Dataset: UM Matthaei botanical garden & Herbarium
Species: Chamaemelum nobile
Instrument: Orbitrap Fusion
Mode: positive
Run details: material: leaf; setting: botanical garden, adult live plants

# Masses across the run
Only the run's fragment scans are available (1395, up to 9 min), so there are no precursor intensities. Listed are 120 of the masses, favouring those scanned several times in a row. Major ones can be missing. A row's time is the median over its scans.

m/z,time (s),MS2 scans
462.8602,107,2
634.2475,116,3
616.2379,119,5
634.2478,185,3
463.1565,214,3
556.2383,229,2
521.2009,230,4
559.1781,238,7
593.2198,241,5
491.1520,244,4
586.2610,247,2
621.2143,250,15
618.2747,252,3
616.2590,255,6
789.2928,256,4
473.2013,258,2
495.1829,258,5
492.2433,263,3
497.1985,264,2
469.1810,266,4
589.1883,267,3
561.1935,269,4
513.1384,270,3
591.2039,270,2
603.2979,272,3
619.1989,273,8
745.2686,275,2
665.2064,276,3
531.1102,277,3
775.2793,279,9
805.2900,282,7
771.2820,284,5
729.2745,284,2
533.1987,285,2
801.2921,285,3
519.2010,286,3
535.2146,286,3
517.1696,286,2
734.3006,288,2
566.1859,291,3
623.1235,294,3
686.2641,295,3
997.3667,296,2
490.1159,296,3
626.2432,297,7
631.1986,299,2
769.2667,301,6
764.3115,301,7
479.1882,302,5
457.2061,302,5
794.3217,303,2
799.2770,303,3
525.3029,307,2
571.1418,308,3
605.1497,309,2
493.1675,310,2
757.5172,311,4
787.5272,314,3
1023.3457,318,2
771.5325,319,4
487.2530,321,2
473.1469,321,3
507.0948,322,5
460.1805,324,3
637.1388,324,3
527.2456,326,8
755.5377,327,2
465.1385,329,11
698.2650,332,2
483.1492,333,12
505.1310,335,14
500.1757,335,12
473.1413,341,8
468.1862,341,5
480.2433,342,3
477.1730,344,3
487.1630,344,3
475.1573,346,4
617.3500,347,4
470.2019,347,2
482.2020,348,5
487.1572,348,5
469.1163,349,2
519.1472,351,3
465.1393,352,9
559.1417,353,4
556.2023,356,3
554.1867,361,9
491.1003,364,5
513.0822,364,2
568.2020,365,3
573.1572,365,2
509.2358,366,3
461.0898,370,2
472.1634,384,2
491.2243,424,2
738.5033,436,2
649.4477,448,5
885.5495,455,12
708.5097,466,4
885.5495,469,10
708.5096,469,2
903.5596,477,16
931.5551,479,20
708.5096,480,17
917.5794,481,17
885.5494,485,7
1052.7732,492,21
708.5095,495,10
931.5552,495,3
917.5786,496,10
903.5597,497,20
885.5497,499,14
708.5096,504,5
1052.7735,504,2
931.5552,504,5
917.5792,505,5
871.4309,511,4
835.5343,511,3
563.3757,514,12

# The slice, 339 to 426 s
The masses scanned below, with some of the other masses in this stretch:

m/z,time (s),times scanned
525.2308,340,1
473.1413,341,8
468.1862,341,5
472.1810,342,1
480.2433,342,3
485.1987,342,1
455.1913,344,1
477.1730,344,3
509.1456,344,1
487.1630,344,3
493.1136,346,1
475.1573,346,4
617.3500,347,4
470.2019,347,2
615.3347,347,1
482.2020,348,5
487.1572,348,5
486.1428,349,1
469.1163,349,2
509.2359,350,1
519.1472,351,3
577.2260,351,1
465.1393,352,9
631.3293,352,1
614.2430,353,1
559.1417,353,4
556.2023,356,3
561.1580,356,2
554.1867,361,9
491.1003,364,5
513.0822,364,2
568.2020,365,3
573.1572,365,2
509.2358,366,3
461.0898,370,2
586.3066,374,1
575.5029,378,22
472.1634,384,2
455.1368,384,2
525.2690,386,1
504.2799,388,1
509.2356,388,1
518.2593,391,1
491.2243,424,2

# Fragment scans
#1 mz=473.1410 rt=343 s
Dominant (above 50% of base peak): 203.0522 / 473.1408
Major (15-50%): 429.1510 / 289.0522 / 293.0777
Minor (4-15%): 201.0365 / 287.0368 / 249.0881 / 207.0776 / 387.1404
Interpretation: Likely formula C22H26O10 ([M+Na]+, ion C22H26NaO10+).
Peak assignments: m/z 201.0365 C6H10NaO6+; m/z 203.0522 C6H12NaO6+; m/z 207.0776 C13H12NaO+; m/z 249.0881 C15H14NaO2+; m/z 287.0368 C9H12NaO9+; m/z 289.0522 C9H14NaO9+; m/z 293.0777 C16H14NaO4+; m/z 387.1404 C19H24NaO7+ loss of C3H2O3; m/z 429.1510 C21H26NaO8+ loss of CO2; m/z 473.1408 C22H26NaO10+ (precursor)
Candidates for C22H26O10 [M+Na]+, with the chance of each: CC#CC#CC#CC=CCCC(COC(=O)CC(=O)O)OC1OC(CO)C(O)C(O)C1O (0.18); none of these (0.82)

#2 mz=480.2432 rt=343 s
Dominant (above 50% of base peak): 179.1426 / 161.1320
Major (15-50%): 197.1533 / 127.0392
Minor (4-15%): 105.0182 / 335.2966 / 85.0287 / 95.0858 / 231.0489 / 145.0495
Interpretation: Likely formula C21H34O11 ([M+NH4]+, ion C21H38NO11+).
Peak assignments: m/z 85.0287 C4H5O2+; m/z 95.0858 C7H11+; m/z 105.0182 C3H5O4+; m/z 127.0392 C6H7O3+; m/z 145.0495 C6H9O4+; m/z 161.1320 C12H17+; m/z 179.1426 C12H19O+; m/z 197.1533 C12H21O2+

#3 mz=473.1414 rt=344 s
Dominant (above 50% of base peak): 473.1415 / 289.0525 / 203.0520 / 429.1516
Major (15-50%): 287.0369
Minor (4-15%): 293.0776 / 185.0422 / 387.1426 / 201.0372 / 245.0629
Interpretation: Likely formula C22H26O10 ([M+Na]+, ion C22H26NaO10+).
Peak assignments: m/z 185.0422 C6H10NaO5+; m/z 201.0372 C6H10NaO6+; m/z 203.0520 C6H12NaO6+; m/z 245.0629 C8H14NaO7+; m/z 287.0369 C9H12NaO9+; m/z 289.0525 C9H14NaO9+; m/z 293.0776 C16H14NaO4+; m/z 387.1426 C19H24NaO7+ loss of C3H2O3; m/z 429.1516 C21H26NaO8+ loss of CO2; m/z 473.1415 C22H26NaO10+ (precursor)
Candidates for C22H26O10 [M+Na]+, with the chance of each: CC#CC#CC#CC=CCCC(COC(=O)CC(=O)O)OC1OC(CO)C(O)C(O)C1O (0.18); none of these (0.82)

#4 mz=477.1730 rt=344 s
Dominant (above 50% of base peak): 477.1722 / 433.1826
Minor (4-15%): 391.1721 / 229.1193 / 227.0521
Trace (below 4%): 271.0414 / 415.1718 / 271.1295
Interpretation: Likely formula C22H30O10 ([M+Na]+, ion C22H30NaO10+).
Peak assignments: m/z 227.0521 C8H12NaO6+; m/z 229.1193 C13H18NaO2+; m/z 271.0414 C9H12NaO8+; m/z 391.1721 C19H28NaO7+ loss of C3H2O3; m/z 415.1718 C21H28NaO7+ loss of CH2O3; m/z 433.1826 C21H30NaO8+ loss of CO2; m/z 477.1722 C22H30NaO10+ (precursor)

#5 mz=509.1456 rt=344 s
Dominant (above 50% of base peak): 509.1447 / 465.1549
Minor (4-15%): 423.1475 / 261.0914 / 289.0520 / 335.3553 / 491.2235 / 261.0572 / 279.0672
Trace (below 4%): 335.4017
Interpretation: Precursor loses CO2 to 465.1549, C3H2O3 to 423.1475. Candidate ion formulas, none certain: C22H32NaO8P2+, score 0.56. The first would be C22H32O8P2 as [M+Na]+. If C22H32NaO8P2+: assigned product ions: 465.1549 C21H32NaO6P2+, 261.0914 C18H13O2+.

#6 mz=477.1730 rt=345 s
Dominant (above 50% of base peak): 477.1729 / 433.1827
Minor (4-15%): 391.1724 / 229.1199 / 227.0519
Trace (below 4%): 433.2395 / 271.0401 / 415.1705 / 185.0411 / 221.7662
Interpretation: Likely formula C22H30O10 ([M+Na]+, ion C22H30NaO10+).
Peak assignments: m/z 227.0519 C8H12NaO6+; m/z 229.1199 C13H18NaO2+; m/z 391.1724 C19H28NaO7+ loss of C3H2O3; m/z 433.1827 C21H30NaO8+ loss of CO2; m/z 477.1729 C22H30NaO10+ (precursor)

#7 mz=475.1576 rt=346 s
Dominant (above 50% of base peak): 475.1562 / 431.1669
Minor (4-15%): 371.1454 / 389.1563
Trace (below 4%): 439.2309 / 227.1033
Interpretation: Likely formula C22H28O10 ([M+Na]+, ion C22H28NaO10+).
Peak assignments: m/z 227.1033 C13H16NaO2+; m/z 371.1454 C19H24NaO6+; m/z 389.1563 C19H26NaO7+ loss of C3H2O3; m/z 431.1669 C21H28NaO8+ loss of CO2; m/z 475.1562 C22H28NaO10+ (precursor)

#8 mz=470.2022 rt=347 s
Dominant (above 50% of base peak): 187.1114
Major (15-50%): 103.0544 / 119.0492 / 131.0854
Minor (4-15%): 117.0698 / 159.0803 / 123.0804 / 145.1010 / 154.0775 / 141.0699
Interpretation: Elutes with scan 7, and the two masses fit one molecule, C22H28O10, as [M+Na]+ there and [M+NH4]+ here. That would make the ion C22H32NO10+.
Peak assignments: m/z 103.0544 C8H7+; m/z 117.0698 C9H9+; m/z 119.0492 C8H7O+; m/z 123.0804 C8H11O+; m/z 131.0854 C10H11+; m/z 141.0699 C11H9+; m/z 145.1010 C11H13+; m/z 159.0803 C11H11O+; m/z 187.1114 C13H15O+

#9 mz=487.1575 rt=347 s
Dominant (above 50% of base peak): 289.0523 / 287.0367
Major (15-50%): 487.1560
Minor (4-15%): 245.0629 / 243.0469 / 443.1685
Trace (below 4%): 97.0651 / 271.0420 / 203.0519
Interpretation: Likely formula C23H28O10 ([M+Na]+, ion C23H28NaO10+). Likely class: Fatty Acyls.
Peak assignments: m/z 243.0469 C8H12NaO7+; m/z 245.0629 C8H14NaO7+; m/z 287.0367 C9H12NaO9+; m/z 289.0523 C9H14NaO9+; m/z 443.1685 C22H28NaO8+ loss of CO2; m/z 487.1560 C23H28NaO10+ (precursor)

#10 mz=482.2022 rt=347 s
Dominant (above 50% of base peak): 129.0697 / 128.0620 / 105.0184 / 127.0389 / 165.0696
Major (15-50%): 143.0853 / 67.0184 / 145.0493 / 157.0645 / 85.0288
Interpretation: Elutes with scan 9, and together they fit one molecule, C23H28O10, as [M+Na]+ there and [M+NH4]+ here. So this ion is probably C23H32NO10+.
Peak assignments: m/z 67.0184 C4H3O+; m/z 85.0288 C4H5O2+; m/z 105.0184 C3H5O4+; m/z 127.0389 C6H7O3+; m/z 128.0620 C10H8+•; m/z 129.0697 C10H9+; m/z 143.0853 C11H11+; m/z 145.0493 C6H9O4+; m/z 157.0645 C11H9O+; m/z 165.0696 C13H9+

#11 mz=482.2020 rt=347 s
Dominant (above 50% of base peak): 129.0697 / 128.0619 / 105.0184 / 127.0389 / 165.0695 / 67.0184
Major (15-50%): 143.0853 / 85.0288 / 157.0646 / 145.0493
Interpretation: Comes out with scan 9, and the two masses fit one molecule, C23H28O10, as [M+Na]+ there and [M+NH4]+ here. The ion is then C23H32NO10+.
Peak assignments: m/z 67.0184 C4H3O+; m/z 85.0288 C4H5O2+; m/z 105.0184 C3H5O4+; m/z 127.0389 C6H7O3+; m/z 128.0619 C10H8+•; m/z 129.0697 C10H9+; m/z 143.0853 C11H11+; m/z 145.0493 C6H9O4+; m/z 157.0646 C11H9O+; m/z 165.0695 C13H9+

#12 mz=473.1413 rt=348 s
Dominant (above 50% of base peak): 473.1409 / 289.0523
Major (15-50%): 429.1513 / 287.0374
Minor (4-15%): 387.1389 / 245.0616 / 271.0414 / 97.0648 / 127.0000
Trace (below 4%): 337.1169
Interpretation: Likely formula C22H26O10 ([M+Na]+, ion C22H26NaO10+). Likely class: Fatty Acyls.
Peak assignments: m/z 97.0648 C6H9O+; m/z 127.0000 C3H4NaO4+; m/z 271.0414 C9H12NaO8+; m/z 287.0374 C9H12NaO9+; m/z 289.0523 C9H14NaO9+; m/z 429.1513 C21H26NaO8+ loss of CO2; m/z 473.1409 C22H26NaO10+ (precursor)

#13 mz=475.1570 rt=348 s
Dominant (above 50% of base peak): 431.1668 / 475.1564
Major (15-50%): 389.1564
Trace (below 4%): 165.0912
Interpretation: Ion formula probably C22H28NaO10+.
Peak assignments: m/z 389.1564 C19H26NaO7+ loss of C3H2O3; m/z 431.1668 C21H28NaO8+ loss of CO2; m/z 475.1564 C22H28NaO10+ (precursor)

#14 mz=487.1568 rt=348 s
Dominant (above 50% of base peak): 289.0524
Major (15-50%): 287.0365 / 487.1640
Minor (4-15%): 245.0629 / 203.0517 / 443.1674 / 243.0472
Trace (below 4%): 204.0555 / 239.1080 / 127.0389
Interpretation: Likely formula C23H28O10 ([M+Na]+, ion C23H28NaO10+). Likely class: Fatty Acyls.
Peak assignments: m/z 243.0472 C8H12NaO7+; m/z 245.0629 C8H14NaO7+; m/z 287.0365 C9H12NaO9+; m/z 289.0524 C9H14NaO9+; m/z 443.1674 C22H28NaO8+ loss of CO2

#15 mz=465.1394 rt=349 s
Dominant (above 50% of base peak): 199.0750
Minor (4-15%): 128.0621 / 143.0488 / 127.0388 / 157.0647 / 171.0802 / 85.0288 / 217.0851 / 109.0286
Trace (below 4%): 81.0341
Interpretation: Composition C22H25O11+; not identified further.
Peak assignments: m/z 85.0288 C4H5O2+; m/z 109.0286 C6H5O2+; m/z 127.0388 C6H7O3+; m/z 128.0621 C10H8+•; m/z 143.0488 C10H7O+; m/z 157.0647 C11H9O+; m/z 171.0802 C12H11O+; m/z 199.0750 C13H11O2+; m/z 217.0851 C13H13O3+

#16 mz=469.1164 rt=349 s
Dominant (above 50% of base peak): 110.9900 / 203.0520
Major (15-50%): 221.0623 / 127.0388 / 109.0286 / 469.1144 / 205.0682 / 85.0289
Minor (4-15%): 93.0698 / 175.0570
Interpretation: Candidate ion formulas, none certain: C21H25O10S+, score 0.87. If C21H25O10S+: fragments: 221.0623 C12H13O2S+, 205.0682 C12H13OS+, 203.0520 C12H11OS+, 175.0570 C11H11S+, 127.0388 C6H7O3+, 110.9900 C5H3OS+, 109.0286 C6H5O2+, 93.0698 C7H9+, 85.0289 C4H5O2+.

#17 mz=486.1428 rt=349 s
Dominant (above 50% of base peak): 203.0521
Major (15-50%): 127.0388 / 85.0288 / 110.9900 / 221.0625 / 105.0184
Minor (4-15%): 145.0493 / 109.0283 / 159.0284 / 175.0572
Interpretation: Candidate ion formulas, none certain: C21H28NO10S+, score 0.80. If C21H28NO10S+: peaks explained: 221.0625 C12H13O2S+, 203.0521 C12H11OS+, 175.0572 C11H11S+, 159.0284 C6H7O5+, 145.0493 C6H9O4+, 127.0388 C6H7O3+, 110.9900 C5H3OS+, 109.0283 C6H5O2+, 105.0184 C3H5O4+, 85.0288 C4H5O2+.

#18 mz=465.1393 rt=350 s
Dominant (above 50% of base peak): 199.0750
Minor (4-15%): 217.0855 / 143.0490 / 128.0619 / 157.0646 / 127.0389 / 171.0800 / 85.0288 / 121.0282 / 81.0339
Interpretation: Composition C22H25O11+; not identified further.
Peak assignments: m/z 81.0339 C5H5O+; m/z 85.0288 C4H5O2+; m/z 121.0282 C7H5O2+; m/z 127.0389 C6H7O3+; m/z 143.0490 C10H7O+; m/z 157.0646 C11H9O+; m/z 171.0800 C12H11O+; m/z 199.0750 C13H11O2+; m/z 217.0855 C13H13O3+

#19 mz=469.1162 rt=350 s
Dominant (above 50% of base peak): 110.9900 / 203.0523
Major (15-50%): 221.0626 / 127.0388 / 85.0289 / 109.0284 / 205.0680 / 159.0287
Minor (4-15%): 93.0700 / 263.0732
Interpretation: Candidate ion formulas, none certain: C21H25O10S+, score 0.85. If C21H25O10S+: assigned ions: 263.0732 C14H15O3S+, 221.0626 C12H13O2S+, 205.0680 C12H13OS+, 203.0523 C12H11OS+, 159.0287 C6H7O5+, 127.0388 C6H7O3+, 110.9900 C5H3OS+, 109.0284 C6H5O2+, 93.0700 C7H9+, 85.0289 C4H5O2+.

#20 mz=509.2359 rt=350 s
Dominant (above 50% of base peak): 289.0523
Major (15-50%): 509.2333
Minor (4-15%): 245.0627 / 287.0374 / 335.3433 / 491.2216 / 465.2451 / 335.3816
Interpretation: Ion formula probably C24H38NaO10+. This scan alone may not settle the call.
Peak assignments: m/z 245.0627 C8H14NaO7+; m/z 287.0374 C9H12NaO9+; m/z 289.0523 C9H14NaO9+; m/z 465.2451 C23H38NaO8+ loss of CO2; m/z 509.2333 C24H38NaO10+ (precursor)

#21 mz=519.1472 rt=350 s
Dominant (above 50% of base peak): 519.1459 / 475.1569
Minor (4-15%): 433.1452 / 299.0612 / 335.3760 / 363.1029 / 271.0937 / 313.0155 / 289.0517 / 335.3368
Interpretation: Ion formula probably C23H28NaO12+.
Peak assignments: m/z 271.0937 C14H16NaO4+; m/z 299.0612 C9H15O11+; m/z 313.0155 C10H10NaO10+; m/z 433.1452 C20H26NaO9+ loss of C3H2O3; m/z 475.1569 C22H28NaO10+ loss of CO2; m/z 519.1459 C23H28NaO12+ (precursor)

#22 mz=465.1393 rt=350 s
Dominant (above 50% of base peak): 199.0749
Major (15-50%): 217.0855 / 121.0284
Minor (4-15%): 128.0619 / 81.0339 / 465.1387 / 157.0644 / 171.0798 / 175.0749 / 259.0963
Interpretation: Composition C22H25O11+; not identified further.
Peak assignments: m/z 81.0339 C5H5O+; m/z 121.0284 C7H5O2+; m/z 128.0619 C10H8+•; m/z 157.0644 C11H9O+; m/z 171.0798 C12H11O+; m/z 175.0749 C11H11O2+; m/z 199.0749 C13H11O2+; m/z 217.0855 C13H13O3+; m/z 259.0963 C15H15O4+; m/z 465.1387 C22H25O11+ (precursor)

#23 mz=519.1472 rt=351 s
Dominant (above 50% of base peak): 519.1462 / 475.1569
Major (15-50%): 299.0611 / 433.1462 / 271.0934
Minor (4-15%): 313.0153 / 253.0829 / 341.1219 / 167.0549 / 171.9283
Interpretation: Likely formula C23H28O12 ([M+Na]+, ion C23H28NaO12+).
Peak assignments: m/z 167.0549 C5H11O6+; m/z 253.0829 C14H14NaO3+; m/z 271.0934 C14H16NaO4+; m/z 299.0611 C9H15O11+; m/z 433.1462 C20H26NaO9+ loss of C3H2O3; m/z 475.1569 C22H28NaO10+ loss of CO2; m/z 519.1462 C23H28NaO12+ (precursor)

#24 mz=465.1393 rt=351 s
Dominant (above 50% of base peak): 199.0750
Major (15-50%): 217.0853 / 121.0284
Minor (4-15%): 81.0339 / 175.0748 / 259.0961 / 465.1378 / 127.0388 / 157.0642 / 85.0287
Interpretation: Composition C22H25O11+; not identified further.
Peak assignments: m/z 81.0339 C5H5O+; m/z 85.0287 C4H5O2+; m/z 121.0284 C7H5O2+; m/z 127.0388 C6H7O3+; m/z 157.0642 C11H9O+; m/z 175.0748 C11H11O2+; m/z 199.0750 C13H11O2+; m/z 217.0853 C13H13O3+; m/z 259.0961 C15H15O4+; m/z 465.1378 C22H25O11+ (precursor)

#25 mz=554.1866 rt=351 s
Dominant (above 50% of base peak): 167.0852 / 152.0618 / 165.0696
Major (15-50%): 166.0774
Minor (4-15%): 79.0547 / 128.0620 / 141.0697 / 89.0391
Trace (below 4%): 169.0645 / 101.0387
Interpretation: Likely formula C25H28O13 ([M+NH4]+, ion C25H32NO13+). This ion alone may not settle the call.
Peak assignments: m/z 79.0547 C6H7+; m/z 89.0391 C7H5+; m/z 141.0697 C11H9+; m/z 152.0618 C12H8+•; m/z 165.0696 C13H9+; m/z 166.0774 C13H10+•; m/z 167.0852 C13H11+

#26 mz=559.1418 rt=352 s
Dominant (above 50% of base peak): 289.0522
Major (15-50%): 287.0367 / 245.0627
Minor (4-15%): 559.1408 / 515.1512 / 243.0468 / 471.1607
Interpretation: Likely formula C25H28O13 ([M+Na]+, ion C25H28NaO13+).
Peak assignments: m/z 243.0468 C8H12NaO7+; m/z 245.0627 C8H14NaO7+; m/z 287.0367 C9H12NaO9+; m/z 289.0522 C9H14NaO9+; m/z 471.1607 C23H28NaO9+ loss of C2O4; m/z 515.1512 C24H28NaO11+ loss of CO2; m/z 559.1408 C25H28NaO13+ (precursor)

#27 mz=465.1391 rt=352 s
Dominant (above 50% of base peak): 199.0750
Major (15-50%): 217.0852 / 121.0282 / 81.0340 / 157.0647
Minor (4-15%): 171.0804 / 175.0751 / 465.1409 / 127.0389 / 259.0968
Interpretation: Composition C22H25O11+; not identified further.
Peak assignments: m/z 81.0340 C5H5O+; m/z 121.0282 C7H5O2+; m/z 127.0389 C6H7O3+; m/z 157.0647 C11H9O+; m/z 171.0804 C12H11O+; m/z 175.0751 C11H11O2+; m/z 199.0750 C13H11O2+; m/z 217.0852 C13H13O3+; m/z 259.0968 C15H15O4+; m/z 465.1409 C22H25O11+ (precursor)

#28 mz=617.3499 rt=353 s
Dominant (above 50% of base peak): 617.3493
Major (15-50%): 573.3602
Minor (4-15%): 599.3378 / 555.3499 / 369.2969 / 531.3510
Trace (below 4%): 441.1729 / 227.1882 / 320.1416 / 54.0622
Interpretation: Likely formula C29H54O12 ([M+Na]+, ion C29H54NaO12+).
Peak assignments: m/z 369.2969 C20H42NaO4+; m/z 531.3510 C26H52NaO9+ loss of C3H2O3; m/z 555.3499 C28H52NaO9+ loss of CH2O3; m/z 573.3602 C28H54NaO10+ loss of CO2; m/z 599.3378 C29H52NaO11+ loss of H2O; m/z 617.3493 C29H54NaO12+ (precursor)

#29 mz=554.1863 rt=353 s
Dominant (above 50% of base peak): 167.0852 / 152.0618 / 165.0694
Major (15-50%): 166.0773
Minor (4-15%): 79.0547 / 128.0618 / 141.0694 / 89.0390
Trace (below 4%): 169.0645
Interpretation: Likely formula C25H28O13 ([M+NH4]+, ion C25H32NO13+). This ion alone may not settle the call.
Peak assignments: m/z 79.0547 C6H7+; m/z 89.0390 C7H5+; m/z 141.0694 C11H9+; m/z 152.0618 C12H8+•; m/z 165.0694 C13H9+; m/z 166.0773 C13H10+•; m/z 167.0852 C13H11+

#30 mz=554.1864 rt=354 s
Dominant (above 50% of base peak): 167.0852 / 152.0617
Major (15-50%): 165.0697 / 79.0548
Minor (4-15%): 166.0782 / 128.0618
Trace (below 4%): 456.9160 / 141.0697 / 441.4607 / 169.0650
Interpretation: Likely formula C25H28O13 ([M+NH4]+, ion C25H32NO13+). This ion alone may not settle the call.
Peak assignments: m/z 79.0548 C6H7+; m/z 152.0617 C12H8+•; m/z 165.0697 C13H9+; m/z 166.0782 C13H10+•; m/z 167.0852 C13H11+

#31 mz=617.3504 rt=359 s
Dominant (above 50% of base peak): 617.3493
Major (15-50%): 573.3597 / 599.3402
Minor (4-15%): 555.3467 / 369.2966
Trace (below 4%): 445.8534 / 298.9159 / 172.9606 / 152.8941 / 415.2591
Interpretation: Likely formula C29H54O12 ([M+Na]+, ion C29H54NaO12+). This scan alone may not settle the call.
Peak assignments: m/z 369.2966 C20H42NaO4+; m/z 573.3597 C28H54NaO10+ loss of CO2; m/z 599.3402 C29H52NaO11+ loss of H2O; m/z 617.3493 C29H54NaO12+ (precursor)

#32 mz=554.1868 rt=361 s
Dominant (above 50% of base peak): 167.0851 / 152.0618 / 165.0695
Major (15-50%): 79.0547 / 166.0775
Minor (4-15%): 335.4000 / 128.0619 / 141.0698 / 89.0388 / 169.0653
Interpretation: Likely formula C25H28O13 ([M+NH4]+, ion C25H32NO13+). This ion alone may not settle the call.
Peak assignments: m/z 79.0547 C6H7+; m/z 89.0388 C7H5+; m/z 141.0698 C11H9+; m/z 152.0618 C12H8+•; m/z 165.0695 C13H9+; m/z 166.0775 C13H10+•; m/z 167.0851 C13H11+; m/z 169.0653 C12H9O+

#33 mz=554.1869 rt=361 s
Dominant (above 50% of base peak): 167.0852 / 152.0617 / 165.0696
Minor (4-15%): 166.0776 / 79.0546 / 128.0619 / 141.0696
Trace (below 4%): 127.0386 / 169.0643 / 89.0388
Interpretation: Likely formula C25H28O13 ([M+NH4]+, ion C25H32NO13+). This ion alone may not settle the call.
Peak assignments: m/z 79.0546 C6H7+; m/z 141.0696 C11H9+; m/z 152.0617 C12H8+•; m/z 165.0696 C13H9+; m/z 166.0776 C13H10+•; m/z 167.0852 C13H11+

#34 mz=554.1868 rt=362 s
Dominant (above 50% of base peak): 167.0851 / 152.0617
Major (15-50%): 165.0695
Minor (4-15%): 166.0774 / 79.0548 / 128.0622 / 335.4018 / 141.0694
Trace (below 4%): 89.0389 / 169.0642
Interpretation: Likely formula C25H28O13 ([M+NH4]+, ion C25H32NO13+). This ion alone may not settle the call.
Peak assignments: m/z 79.0548 C6H7+; m/z 141.0694 C11H9+; m/z 152.0617 C12H8+•; m/z 165.0695 C13H9+; m/z 166.0774 C13H10+•; m/z 167.0851 C13H11+

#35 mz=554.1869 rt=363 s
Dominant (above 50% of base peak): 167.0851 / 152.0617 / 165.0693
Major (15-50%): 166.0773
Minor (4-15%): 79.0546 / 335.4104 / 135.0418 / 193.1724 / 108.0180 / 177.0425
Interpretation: Likely formula C25H28O13 ([M+NH4]+, ion C25H32NO13+). This ion alone may not settle the call.
Peak assignments: m/z 79.0546 C6H7+; m/z 152.0617 C12H8+•; m/z 165.0693 C13H9+; m/z 166.0773 C13H10+•; m/z 167.0851 C13H11+

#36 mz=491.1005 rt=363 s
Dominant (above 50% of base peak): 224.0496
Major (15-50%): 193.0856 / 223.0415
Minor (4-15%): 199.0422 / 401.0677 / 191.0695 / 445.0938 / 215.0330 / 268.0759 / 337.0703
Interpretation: Candidate ion formulas, none certain: C23H23O10S+, score 0.56. If C23H23O10S+: assigned product ions: 445.0938 C22H21O8S+, 337.0703 C19H13O6+, 223.0415 C11H11O3S+, 215.0330 C12H7O4+, 199.0422 C9H11O3S+, 193.0856 C11H13O3+, 191.0695 C11H11O3+.

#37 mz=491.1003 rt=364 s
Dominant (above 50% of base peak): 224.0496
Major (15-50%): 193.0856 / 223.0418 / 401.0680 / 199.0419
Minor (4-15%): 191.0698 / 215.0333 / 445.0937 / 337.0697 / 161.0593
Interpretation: Candidate ion formulas, none certain: C23H23O10S+, score 0.62. If C23H23O10S+: fragments: 445.0937 C22H21O8S+, 337.0697 C19H13O6+, 223.0418 C11H11O3S+, 215.0333 C12H7O4+, 199.0419 C9H11O3S+, 193.0856 C11H13O3+, 191.0698 C11H11O3+, 161.0593 C10H9O2+.

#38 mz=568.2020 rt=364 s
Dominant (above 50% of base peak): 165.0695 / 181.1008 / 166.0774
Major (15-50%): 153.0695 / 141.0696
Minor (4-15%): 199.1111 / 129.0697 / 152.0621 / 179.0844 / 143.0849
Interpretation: Likely formula C26H30O13 ([M+NH4]+, ion C26H34NO13+).
Peak assignments: m/z 129.0697 C10H9+; m/z 141.0696 C11H9+; m/z 143.0849 C11H11+; m/z 153.0695 C12H9+; m/z 165.0695 C13H9+; m/z 166.0774 C13H10+•; m/z 181.1008 C14H13+; m/z 199.1111 C14H15O+

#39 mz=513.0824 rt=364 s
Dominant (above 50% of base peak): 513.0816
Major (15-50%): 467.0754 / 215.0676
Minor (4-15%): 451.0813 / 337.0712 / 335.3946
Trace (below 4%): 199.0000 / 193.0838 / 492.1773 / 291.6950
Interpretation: Candidate ion formulas, none certain: C23H22NaO10S+, score 0.70. The first would be C23H22O10S as [M+Na]+. If C23H22NaO10S+: assigned product ions: 467.0754 C22H20NaO8S+, 451.0813 C22H20NaO7S+, 215.0676 C11H12NaO3+, 193.0838 C9H14NaO3+.

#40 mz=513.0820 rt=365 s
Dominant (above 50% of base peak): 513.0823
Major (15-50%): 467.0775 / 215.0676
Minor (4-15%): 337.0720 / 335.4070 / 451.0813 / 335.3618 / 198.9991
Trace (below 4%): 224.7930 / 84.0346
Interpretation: Precursor loses CH2O2 to 467.0775. Candidate ion formulas, none certain: C16H21N2O17+, score 0.48; C22H23Cl2N2O8+, score 0.13.

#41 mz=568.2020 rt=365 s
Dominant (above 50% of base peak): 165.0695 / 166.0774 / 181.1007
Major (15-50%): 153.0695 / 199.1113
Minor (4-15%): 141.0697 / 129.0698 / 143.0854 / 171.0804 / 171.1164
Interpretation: Likely formula C26H30O13 ([M+NH4]+, ion C26H34NO13+).
Peak assignments: m/z 129.0698 C10H9+; m/z 141.0697 C11H9+; m/z 143.0854 C11H11+; m/z 153.0695 C12H9+; m/z 165.0695 C13H9+; m/z 166.0774 C13H10+•; m/z 171.0804 C12H11O+; m/z 171.1164 C13H15+; m/z 181.1007 C14H13+; m/z 199.1113 C14H15O+

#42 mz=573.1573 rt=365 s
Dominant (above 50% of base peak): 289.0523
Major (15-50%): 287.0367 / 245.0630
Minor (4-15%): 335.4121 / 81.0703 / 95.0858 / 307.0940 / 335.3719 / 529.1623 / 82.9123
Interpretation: Elutes with scan 38, and together they fit one molecule, C26H30O13, as [M+NH4]+ there and [M+Na]+ here. So this ion is probably C26H30NaO13+.
Peak assignments: m/z 81.0703 C6H9+; m/z 95.0858 C7H11+; m/z 245.0630 C8H14NaO7+; m/z 287.0367 C9H12NaO9+; m/z 289.0523 C9H14NaO9+; m/z 307.0940 C17H16NaO4+

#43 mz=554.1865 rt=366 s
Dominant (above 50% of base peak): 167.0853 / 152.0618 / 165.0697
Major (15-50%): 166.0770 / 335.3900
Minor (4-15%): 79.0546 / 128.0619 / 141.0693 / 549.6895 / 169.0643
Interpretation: Likely formula C25H28O13 ([M+NH4]+, ion C25H32NO13+). This ion alone may not settle the call.
Peak assignments: m/z 79.0546 C6H7+; m/z 128.0619 C10H8+•; m/z 141.0693 C11H9+; m/z 152.0618 C12H8+•; m/z 165.0697 C13H9+; m/z 166.0770 C13H10+•; m/z 167.0853 C13H11+; m/z 169.0643 C12H9O+

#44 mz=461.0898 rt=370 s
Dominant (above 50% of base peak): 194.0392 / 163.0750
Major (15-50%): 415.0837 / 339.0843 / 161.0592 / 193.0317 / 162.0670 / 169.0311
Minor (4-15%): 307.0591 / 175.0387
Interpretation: Ion formula probably C18H21O14+. This scan alone may not settle the call. Some main peaks are unassigned, so the spectrum may be mixed.

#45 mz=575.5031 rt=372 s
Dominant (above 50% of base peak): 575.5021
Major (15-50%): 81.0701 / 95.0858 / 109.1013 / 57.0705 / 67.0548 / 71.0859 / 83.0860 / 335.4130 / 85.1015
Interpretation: Likely formula C37H68O5 ([M+H-H2O]+, ion C37H67O4+).
Peak assignments: m/z 57.0705 C4H9+; m/z 67.0548 C5H7+; m/z 71.0859 C5H11+; m/z 81.0701 C6H9+; m/z 83.0860 C6H11+; m/z 85.1015 C6H13+; m/z 95.0858 C7H11+; m/z 109.1013 C8H13+; m/z 575.5021 C37H67O4+ (precursor)

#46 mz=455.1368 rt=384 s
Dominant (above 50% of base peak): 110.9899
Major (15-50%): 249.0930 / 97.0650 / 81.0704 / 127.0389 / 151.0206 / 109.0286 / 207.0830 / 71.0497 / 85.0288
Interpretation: Low-mass fragments fit 109.0286 C6H5O2+, 97.0650 C6H9O+, 85.0288 C4H5O2+, 81.0704 C6H9+, 71.0497 C4H7O+.

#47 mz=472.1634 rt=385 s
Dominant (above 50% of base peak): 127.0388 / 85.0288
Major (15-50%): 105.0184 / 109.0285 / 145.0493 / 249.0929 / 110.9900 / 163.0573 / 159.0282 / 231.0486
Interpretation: Low-mass fragments fit 109.0285 C6H5O2+, 105.0184 C3H5O4+, 85.0288 C4H5O2+.

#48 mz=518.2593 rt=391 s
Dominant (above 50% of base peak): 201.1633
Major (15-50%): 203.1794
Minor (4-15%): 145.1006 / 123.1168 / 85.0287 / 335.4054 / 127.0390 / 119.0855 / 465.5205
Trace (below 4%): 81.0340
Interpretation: Likely formula C24H36O11 ([M+NH4]+, ion C24H40NO11+). This scan alone may not settle the call.
Peak assignments: m/z 85.0287 C4H5O2+; m/z 119.0855 C9H11+; m/z 123.1168 C9H15+; m/z 127.0390 C6H7O3+; m/z 145.1006 C11H13+; m/z 201.1633 C15H21+; m/z 203.1794 C15H23+

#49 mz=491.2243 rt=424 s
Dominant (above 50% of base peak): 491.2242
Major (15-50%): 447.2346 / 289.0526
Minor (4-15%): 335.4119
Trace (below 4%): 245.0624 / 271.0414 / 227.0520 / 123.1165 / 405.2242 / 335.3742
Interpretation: Ion formula probably C24H36NaO9+. Likely class: Prenol lipids.
Peak assignments: m/z 123.1165 C9H15+; m/z 227.0520 C8H12NaO6+; m/z 245.0624 C8H14NaO7+; m/z 271.0414 C9H12NaO8+; m/z 289.0526 C9H14NaO9+; m/z 405.2242 C21H34NaO6+ loss of C3H2O3; m/z 447.2346 C23H36NaO7+ loss of CO2; m/z 491.2242 C24H36NaO9+ (precursor)

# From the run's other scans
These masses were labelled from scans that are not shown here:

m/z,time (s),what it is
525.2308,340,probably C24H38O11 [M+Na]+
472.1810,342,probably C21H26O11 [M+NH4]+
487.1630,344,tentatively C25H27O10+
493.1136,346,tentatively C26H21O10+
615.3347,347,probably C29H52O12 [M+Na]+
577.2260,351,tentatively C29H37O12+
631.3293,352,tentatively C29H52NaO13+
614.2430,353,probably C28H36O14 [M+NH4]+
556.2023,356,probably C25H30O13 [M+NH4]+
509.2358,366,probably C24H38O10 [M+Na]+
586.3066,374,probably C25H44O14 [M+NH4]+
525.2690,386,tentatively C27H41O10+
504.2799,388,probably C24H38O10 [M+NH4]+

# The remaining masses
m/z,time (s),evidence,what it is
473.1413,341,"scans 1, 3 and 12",probably C22H26O10 [M+Na]+
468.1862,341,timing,probably [M+NH4]+ of the molecule that gives 473.1413 (C22H26O10)
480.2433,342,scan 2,probably C21H34O11 [M+NH4]+
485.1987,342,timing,probably [M+Na]+ of the molecule that gives 480.2433 (C21H34O11)
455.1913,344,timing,probably [M+H]+ of the molecule that gives 477.1730 (C22H30O10)
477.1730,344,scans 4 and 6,probably C22H30O10 [M+Na]+
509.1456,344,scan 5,no label
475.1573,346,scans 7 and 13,probably C22H28O10 [M+Na]+
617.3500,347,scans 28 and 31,probably C29H54O12 [M+Na]+
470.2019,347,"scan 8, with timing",probably [M+NH4]+ of the molecule that gives 475.1573 (C22H28O10)
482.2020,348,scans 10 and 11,probably C23H28O10 [M+NH4]+
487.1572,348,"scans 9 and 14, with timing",probably [M+Na]+ of the molecule that gives 482.2020 (C23H28O10)
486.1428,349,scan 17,no label
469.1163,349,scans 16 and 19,no label
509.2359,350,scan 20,tentatively C24H38NaO10+
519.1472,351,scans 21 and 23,probably C23H28O12 [M+Na]+
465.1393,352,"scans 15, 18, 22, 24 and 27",C22H25O11+
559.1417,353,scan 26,probably C25H28O13 [M+Na]+
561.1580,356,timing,probably [M+Na]+ of the molecule that gives 556.2023 (C25H30O13)
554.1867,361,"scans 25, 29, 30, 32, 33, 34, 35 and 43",probably C25H28O13 [M+NH4]+
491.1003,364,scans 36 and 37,no label
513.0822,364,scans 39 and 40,no label
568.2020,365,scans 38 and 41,probably C26H30O13 [M+NH4]+
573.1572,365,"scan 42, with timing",probably [M+Na]+ of the molecule that gives 568.2020 (C26H30O13)
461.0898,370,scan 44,tentatively C18H21O14+ (the spectrum may be mixed)
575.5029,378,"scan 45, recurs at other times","probably C37H68O5 [M+H-H2O]+ (perhaps background, or a peak's tail)"
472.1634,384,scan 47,no label
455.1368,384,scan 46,no label
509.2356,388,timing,probably [M+Na]+ of the molecule that gives 504.2799 (C24H38O10)
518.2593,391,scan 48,probably C24H36O11 [M+NH4]+
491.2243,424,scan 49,tentatively C24H36NaO9+

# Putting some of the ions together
- At 341 s, 2 masses probably come from one molecule, C22H26O10: 473.1413 [M+Na]+ and 468.1862 [M+NH4]+.
- At 342 s, 2 masses probably come from one molecule, C21H34O11: 480.2433 [M+NH4]+ and 485.1987 [M+Na]+.
- At 344 s, 2 masses probably come from one molecule, C22H30O10: 477.1730 [M+Na]+ and 455.1913 [M+H]+.
- At 346 s, 2 masses probably come from one molecule, C22H28O10: 475.1573 [M+Na]+ and 470.2019 [M+NH4]+.
- At 348 s, 2 masses probably come from one molecule, C23H28O10: 482.2020 [M+NH4]+ and 487.1572 [M+Na]+.
- At 356 s, 2 masses probably come from one molecule, C25H30O13: 556.2023 [M+NH4]+ and 561.1580 [M+Na]+.
- At 365 s, 2 masses probably come from one molecule, C26H30O13: 568.2020 [M+NH4]+ and 573.1572 [M+Na]+.
- At 388 s, 2 masses probably come from one molecule, C24H38O10: 504.2799 [M+NH4]+ and 509.2356 [M+Na]+.